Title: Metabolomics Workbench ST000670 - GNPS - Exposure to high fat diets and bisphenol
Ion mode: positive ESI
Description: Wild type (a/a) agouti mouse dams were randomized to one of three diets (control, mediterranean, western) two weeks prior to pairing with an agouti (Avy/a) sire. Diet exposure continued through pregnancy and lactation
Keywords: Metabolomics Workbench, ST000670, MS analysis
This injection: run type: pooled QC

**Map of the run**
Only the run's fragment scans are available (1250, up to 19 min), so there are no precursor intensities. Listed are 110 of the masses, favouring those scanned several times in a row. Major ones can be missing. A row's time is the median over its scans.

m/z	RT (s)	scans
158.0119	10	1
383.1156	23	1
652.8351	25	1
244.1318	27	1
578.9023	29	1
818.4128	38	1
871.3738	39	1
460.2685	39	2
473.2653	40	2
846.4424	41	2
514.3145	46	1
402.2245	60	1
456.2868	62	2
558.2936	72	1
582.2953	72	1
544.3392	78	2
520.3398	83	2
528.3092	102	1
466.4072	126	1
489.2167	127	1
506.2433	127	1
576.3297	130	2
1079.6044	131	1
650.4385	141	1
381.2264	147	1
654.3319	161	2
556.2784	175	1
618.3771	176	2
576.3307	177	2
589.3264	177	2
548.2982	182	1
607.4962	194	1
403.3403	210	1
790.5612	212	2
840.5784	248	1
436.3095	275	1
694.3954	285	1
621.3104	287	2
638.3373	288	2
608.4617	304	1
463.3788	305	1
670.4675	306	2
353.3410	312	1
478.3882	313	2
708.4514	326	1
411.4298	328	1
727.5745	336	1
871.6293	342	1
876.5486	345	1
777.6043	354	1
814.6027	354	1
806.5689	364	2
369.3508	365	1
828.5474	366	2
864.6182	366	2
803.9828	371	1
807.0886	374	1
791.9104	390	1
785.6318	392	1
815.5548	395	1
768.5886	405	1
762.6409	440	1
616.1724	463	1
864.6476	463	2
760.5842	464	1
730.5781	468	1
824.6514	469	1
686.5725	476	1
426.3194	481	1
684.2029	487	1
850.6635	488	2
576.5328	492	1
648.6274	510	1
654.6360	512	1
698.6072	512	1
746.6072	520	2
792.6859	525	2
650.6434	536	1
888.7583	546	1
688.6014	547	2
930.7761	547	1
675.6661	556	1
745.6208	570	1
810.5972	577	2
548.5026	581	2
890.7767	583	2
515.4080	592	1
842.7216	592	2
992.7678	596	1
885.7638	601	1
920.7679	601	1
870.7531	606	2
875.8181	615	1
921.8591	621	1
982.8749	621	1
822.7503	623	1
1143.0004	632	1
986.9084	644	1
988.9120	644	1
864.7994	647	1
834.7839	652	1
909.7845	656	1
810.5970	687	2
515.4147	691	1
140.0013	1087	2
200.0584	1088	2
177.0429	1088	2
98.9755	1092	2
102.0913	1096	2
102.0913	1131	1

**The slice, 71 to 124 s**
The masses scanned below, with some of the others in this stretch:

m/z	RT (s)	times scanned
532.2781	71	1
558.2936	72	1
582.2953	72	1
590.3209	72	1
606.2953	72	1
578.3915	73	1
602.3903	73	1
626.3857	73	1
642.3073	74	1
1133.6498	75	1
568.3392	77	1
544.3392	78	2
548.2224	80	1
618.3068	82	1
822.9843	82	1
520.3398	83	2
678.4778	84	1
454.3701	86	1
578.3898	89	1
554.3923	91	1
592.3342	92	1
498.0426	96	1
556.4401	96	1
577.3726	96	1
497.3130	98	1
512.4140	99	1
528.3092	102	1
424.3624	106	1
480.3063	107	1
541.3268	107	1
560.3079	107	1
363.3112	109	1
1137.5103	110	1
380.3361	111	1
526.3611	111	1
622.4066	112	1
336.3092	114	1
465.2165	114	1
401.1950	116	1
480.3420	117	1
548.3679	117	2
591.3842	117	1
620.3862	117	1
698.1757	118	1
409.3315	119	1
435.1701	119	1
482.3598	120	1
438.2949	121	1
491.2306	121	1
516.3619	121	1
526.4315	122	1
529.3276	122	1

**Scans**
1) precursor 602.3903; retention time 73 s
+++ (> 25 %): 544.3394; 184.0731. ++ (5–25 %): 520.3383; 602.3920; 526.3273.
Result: Formula: undetermined. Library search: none.

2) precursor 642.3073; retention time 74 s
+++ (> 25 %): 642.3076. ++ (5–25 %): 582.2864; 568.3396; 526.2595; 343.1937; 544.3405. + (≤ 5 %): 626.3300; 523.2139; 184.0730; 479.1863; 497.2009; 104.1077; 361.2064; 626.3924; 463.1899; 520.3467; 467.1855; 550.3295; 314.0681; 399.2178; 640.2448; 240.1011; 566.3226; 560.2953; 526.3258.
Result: Neutral losses: C2H4O2 to 582.2864. By mass alone: 104.1077 C5H14NO+. Formula: undetermined. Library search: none.

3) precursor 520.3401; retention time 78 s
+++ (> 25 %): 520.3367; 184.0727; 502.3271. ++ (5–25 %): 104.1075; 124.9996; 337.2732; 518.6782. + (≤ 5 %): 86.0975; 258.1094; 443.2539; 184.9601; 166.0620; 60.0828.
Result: Fragments are those of a lysophosphatidylcholine. Mass fits LPC 18:2, C26H50NO7P, as [M+H]+.
Assigned peaks: m/z 104.1075 C5H14NO+ | m/z 124.9996 C2H6O4P+ | m/z 184.0727 C5H15NO4P+ | m/z 258.1094 C8H21NO6P+ | m/z 337.2732 C21H37O3+ | m/z 443.2539 C23H40O6P+ | m/z 502.3271 C26H49NO6P+ (H2O lost) | m/z 520.3367 C26H51NO7P+ (precursor)

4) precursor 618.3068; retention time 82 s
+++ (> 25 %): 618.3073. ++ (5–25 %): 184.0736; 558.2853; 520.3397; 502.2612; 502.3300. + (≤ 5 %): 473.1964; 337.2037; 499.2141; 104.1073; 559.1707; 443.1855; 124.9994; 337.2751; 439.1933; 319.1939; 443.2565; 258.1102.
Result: Neutral losses: C2H4O2 to 558.2853. By mass alone: 104.1073 C5H14NO+. Formula: undetermined. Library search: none.

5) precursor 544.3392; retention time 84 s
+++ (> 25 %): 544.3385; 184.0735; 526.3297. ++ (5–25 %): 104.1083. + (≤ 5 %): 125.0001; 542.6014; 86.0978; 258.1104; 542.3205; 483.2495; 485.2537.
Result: lysophosphatidylcholine; LPC 20:4; C28H50NO7P; [M+H]+.
Assigned peaks: m/z 125.0001 C2H6O4P+ | m/z 184.0735 C5H15NO4P+ | m/z 258.1104 C8H21NO6P+ | m/z 526.3297 C28H49NO6P+ (H2O lost) | m/z 544.3385 C28H51NO7P+ (precursor)

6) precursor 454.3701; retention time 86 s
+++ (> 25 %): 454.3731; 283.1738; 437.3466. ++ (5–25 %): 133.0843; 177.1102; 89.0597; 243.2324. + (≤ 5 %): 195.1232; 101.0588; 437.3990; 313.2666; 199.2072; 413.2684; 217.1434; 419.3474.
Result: [M+NH4]+ of C23H48O7; a weak lead is CCCCCCCCCCCOCCOCCOCCOCCOCCOCCO or something close to it. Class: Organooxygen compounds.
Ranked candidates for C23H48O7 [M+NH4]+: CCCCCCCCCCCOCCOCCOCCOCCOCCOCCO: 0.39 | CCCCCCCCCC(C)OCCOCCOCCOCCOCCOCCO (in silico): 0.03 | something else: 0.58
Assigned peaks: m/z 89.0597 C4H9O2+ | m/z 101.0588 C5H9O2+ | m/z 195.1232 C8H19O5+ | m/z 243.2324 C15H31O2+ | m/z 283.1738 C12H27O7+ | m/z 437.3466 C23H49O7+ (NH3 lost) | m/z 454.3731 C23H52NO7+ (precursor)

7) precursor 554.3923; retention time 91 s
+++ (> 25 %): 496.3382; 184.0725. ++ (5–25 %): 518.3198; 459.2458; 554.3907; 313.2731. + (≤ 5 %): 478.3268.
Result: Ion formula probably C26H57N3O7P+. A better scan would help confirm this.
Assigned peaks: m/z 313.2731 C19H37O3+ | m/z 478.3268 C24H49NO6P+ (C2H8N2O lost) | m/z 496.3382 C24H51NO7P+ (C2H6N2 lost) | m/z 554.3907 C26H57N3O7P+ (precursor)

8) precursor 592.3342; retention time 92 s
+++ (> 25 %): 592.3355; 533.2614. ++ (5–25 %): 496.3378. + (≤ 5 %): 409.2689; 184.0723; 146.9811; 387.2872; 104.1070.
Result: A weak lead: LPC 22:5, C30H52NO7P, [M+Na]+.
Assigned peaks: m/z 104.1070 C5H14NO+ | m/z 146.9811 C2H5NaO4P+ | m/z 533.2614 C27H43NaO7P+ (C3H9N lost) | m/z 592.3355 C30H52NNaO7P+ (precursor)

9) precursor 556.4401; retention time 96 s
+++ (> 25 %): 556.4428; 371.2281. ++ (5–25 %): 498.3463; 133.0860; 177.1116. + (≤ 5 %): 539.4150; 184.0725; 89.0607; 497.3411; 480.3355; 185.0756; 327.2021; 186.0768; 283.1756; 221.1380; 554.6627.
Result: [M+NH4]+ of C28H58O9; a weak lead is Octaethylene glycol monododecyl ether, CCCCCCCCCCCCOCCOCCOCCOCCOCCOCCOCCOCCO or something close to it. Class: Organooxygen compounds.
Assigned peaks: m/z 133.0860 C6H13O3+ | m/z 177.1116 C8H17O4+ | m/z 186.0768 C8H12NO4+ | m/z 283.1756 C12H27O7+ | m/z 327.2021 C14H31O8+ | m/z 371.2281 C16H35O9+ | m/z 539.4150 C28H59O9+ (NH3 lost) | m/z 556.4428 C28H62NO9+ (precursor)

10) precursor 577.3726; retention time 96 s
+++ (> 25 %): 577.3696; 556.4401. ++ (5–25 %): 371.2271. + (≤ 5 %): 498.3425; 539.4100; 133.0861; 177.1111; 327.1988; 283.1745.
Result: Ion formula probably C28H58KO9+. Another ion of the same compound would help confirm this.

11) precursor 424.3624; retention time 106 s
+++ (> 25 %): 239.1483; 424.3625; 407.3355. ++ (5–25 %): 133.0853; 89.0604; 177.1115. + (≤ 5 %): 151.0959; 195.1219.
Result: [M+NH4]+ of C22H46O6; probably Laureth-5, CCCCCCCCCCCCOCCOCCOCCOCCOCCO or a near isomer. Class: Organooxygen compounds.
Assigned peaks: m/z 239.1483 C10H23O6+ | m/z 407.3355 C22H47O6+ (NH3 lost) | m/z 424.3625 C22H50NO6+ (precursor)

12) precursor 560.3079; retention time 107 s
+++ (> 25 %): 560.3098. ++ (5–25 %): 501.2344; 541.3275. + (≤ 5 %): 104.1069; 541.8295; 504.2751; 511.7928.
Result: Ion formula probably C26H52KNO7P+. A better scan would help confirm this.

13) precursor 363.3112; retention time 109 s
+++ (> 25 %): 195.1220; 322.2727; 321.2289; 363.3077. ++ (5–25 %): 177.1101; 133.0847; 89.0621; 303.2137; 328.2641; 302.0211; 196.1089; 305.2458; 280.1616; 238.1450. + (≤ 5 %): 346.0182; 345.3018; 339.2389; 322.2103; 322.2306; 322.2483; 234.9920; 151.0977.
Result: Composition C20H43O5+; not identified further. A better scan would help confirm this.

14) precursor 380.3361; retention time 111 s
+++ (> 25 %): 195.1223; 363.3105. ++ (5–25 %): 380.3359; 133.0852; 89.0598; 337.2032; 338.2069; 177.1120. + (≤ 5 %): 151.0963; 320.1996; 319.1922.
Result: [M+NH4]+ of C20H42O5; probably 3,6,9,12-Tetraoxatetracosan-1-ol, CCCCCCCCCCCCOCCOCCOCCOCCO or a near isomer. Class: Organooxygen compounds.
Assigned peaks: m/z 195.1223 C8H19O5+ | m/z 363.3105 C20H43O5+ (NH3 lost) | m/z 380.3359 C20H46NO5+ (precursor)

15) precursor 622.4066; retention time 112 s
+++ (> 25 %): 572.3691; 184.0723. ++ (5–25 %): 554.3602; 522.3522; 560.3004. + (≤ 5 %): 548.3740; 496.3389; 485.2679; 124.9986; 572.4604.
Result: A weak lead: PC 23:1;O, C31H60NO9P, [M+H]+.
Assigned peaks: m/z 184.0723 C5H15NO4P+ | m/z 554.3602 C30H53NO6P+ | m/z 572.3691 C30H55NO7P+

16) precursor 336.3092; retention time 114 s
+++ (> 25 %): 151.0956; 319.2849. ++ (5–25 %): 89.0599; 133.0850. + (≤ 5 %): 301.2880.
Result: [M+NH4]+ of C18H38O4; a weak lead is Triethylene Glycol Monododecyl Ether, CCCCCCCCCCCCOCCOCCOCCO or something close to it. Class: Organooxygen compounds.
Assigned peaks: m/z 151.0956 C6H15O4+ | m/z 319.2849 C18H39O4+ (NH3 lost)

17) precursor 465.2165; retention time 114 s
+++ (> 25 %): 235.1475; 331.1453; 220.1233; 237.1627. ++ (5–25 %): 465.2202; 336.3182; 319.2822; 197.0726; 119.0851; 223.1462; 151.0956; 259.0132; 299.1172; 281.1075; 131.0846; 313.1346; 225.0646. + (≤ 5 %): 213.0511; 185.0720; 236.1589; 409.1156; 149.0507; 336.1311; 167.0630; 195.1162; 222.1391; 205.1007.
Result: By mass alone: 131.0846 C10H11+, 119.0851 C9H11+. Formula: undetermined. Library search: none.

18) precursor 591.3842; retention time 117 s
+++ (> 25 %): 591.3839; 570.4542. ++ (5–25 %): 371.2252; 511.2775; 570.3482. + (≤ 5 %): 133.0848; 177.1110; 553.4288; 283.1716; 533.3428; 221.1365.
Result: Ion formula probably C29H60KO9+. Another ion of the same compound would help confirm this.

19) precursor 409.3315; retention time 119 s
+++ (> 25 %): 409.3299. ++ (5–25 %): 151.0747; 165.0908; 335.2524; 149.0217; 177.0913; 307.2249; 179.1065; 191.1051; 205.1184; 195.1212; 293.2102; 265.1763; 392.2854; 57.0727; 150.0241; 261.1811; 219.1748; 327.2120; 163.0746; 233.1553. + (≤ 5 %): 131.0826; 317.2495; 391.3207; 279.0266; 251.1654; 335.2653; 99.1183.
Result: Neutral losses: H2O to 391.3207. Formula: undetermined. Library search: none.

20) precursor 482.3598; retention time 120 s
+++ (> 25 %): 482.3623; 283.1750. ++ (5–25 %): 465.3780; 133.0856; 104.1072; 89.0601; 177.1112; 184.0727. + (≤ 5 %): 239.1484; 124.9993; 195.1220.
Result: Ion formula probably C24H53NO6P+.

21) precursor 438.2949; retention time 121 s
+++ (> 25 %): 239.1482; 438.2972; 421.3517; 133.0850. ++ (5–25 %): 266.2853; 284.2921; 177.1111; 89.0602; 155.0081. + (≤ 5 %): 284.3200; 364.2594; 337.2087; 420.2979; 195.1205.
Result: Ion formula probably C21H45NO6P+.

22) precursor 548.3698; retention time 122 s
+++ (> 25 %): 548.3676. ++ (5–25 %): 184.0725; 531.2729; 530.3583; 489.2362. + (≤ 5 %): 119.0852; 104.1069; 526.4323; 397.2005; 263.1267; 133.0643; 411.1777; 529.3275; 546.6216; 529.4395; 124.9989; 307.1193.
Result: Level 3: LPC 20:2 | C28H54NO7P | [M+H]+.
Assigned peaks: m/z 104.1069 C5H14NO+ | m/z 119.0852 C9H11+ | m/z 133.0643 C9H9O+ | m/z 184.0725 C5H15NO4P+ | m/z 263.1267 C15H19O4+ | m/z 530.3583 C28H53NO6P+ (H2O lost) | m/z 548.3676 C28H55NO7P+ (precursor)

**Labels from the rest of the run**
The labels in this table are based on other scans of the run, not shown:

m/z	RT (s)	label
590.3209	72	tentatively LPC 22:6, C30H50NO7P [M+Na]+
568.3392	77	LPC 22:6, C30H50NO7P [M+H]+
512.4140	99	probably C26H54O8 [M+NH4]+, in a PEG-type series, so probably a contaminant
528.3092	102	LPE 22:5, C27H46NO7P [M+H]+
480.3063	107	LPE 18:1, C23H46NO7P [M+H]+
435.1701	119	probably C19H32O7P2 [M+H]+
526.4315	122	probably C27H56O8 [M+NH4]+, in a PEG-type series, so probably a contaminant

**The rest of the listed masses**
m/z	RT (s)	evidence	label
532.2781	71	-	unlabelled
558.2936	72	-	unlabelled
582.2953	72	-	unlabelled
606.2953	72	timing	probably [M+K]+ of the molecule that gives 590.3209 (tentatively LPC 22:6)
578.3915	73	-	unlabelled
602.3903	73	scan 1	unlabelled
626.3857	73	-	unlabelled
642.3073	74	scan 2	unlabelled
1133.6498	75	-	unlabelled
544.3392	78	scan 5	LPC 20:4, C28H50NO7P [M+H]+
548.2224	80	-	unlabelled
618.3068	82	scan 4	unlabelled
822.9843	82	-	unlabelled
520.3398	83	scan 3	LPC 18:2, C26H50NO7P [M+H]+
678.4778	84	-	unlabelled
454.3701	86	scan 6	tentatively CCCCCCCCCCCOCCOCCOCCOCCOCCOCCO or an isomer, C23H48O7 [M+NH4]+, usually a lab contaminant
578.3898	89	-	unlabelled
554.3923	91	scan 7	tentatively C26H57N3O7P+
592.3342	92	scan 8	tentatively LPC 22:5, C30H52NO7P [M+Na]+
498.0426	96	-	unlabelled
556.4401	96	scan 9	tentatively Octaethylene glycol monododecyl ether or an isomer, C28H58O9 [M+NH4]+, usually a lab contaminant
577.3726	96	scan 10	tentatively C28H58KO9+
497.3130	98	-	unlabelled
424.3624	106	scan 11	likely Laureth-5 or an isomer, C22H46O6 [M+NH4]+, usually a lab contaminant
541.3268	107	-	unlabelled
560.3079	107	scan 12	tentatively C26H52KNO7P+
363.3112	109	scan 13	probably C20H43O5+
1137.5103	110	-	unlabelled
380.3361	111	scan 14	likely 3,6,9,12-Tetraoxatetracosan-1-ol or an isomer, C20H42O5 [M+NH4]+, usually a lab contaminant
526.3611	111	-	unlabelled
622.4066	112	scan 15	tentatively PC 23:1;O, C31H60NO9P [M+H]+
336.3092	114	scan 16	tentatively Triethylene Glycol Monododecyl Ether or an isomer, C18H38O4 [M+NH4]+, usually a lab contaminant
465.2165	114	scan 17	unlabelled
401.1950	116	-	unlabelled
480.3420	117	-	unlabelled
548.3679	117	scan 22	LPC 20:2, C28H54NO7P [M+H]+
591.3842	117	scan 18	tentatively C29H60KO9+
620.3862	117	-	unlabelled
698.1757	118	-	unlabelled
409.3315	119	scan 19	unlabelled
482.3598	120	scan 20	tentatively C24H53NO6P+
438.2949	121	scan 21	tentatively C21H45NO6P+
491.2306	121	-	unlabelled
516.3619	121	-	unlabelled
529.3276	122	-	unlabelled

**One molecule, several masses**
- At 72 s, 2 masses probably come from one molecule, tentatively LPC 22:6 (C30H50NO7P): 590.3209 [M+Na]+ and 606.2953 [M+K]+.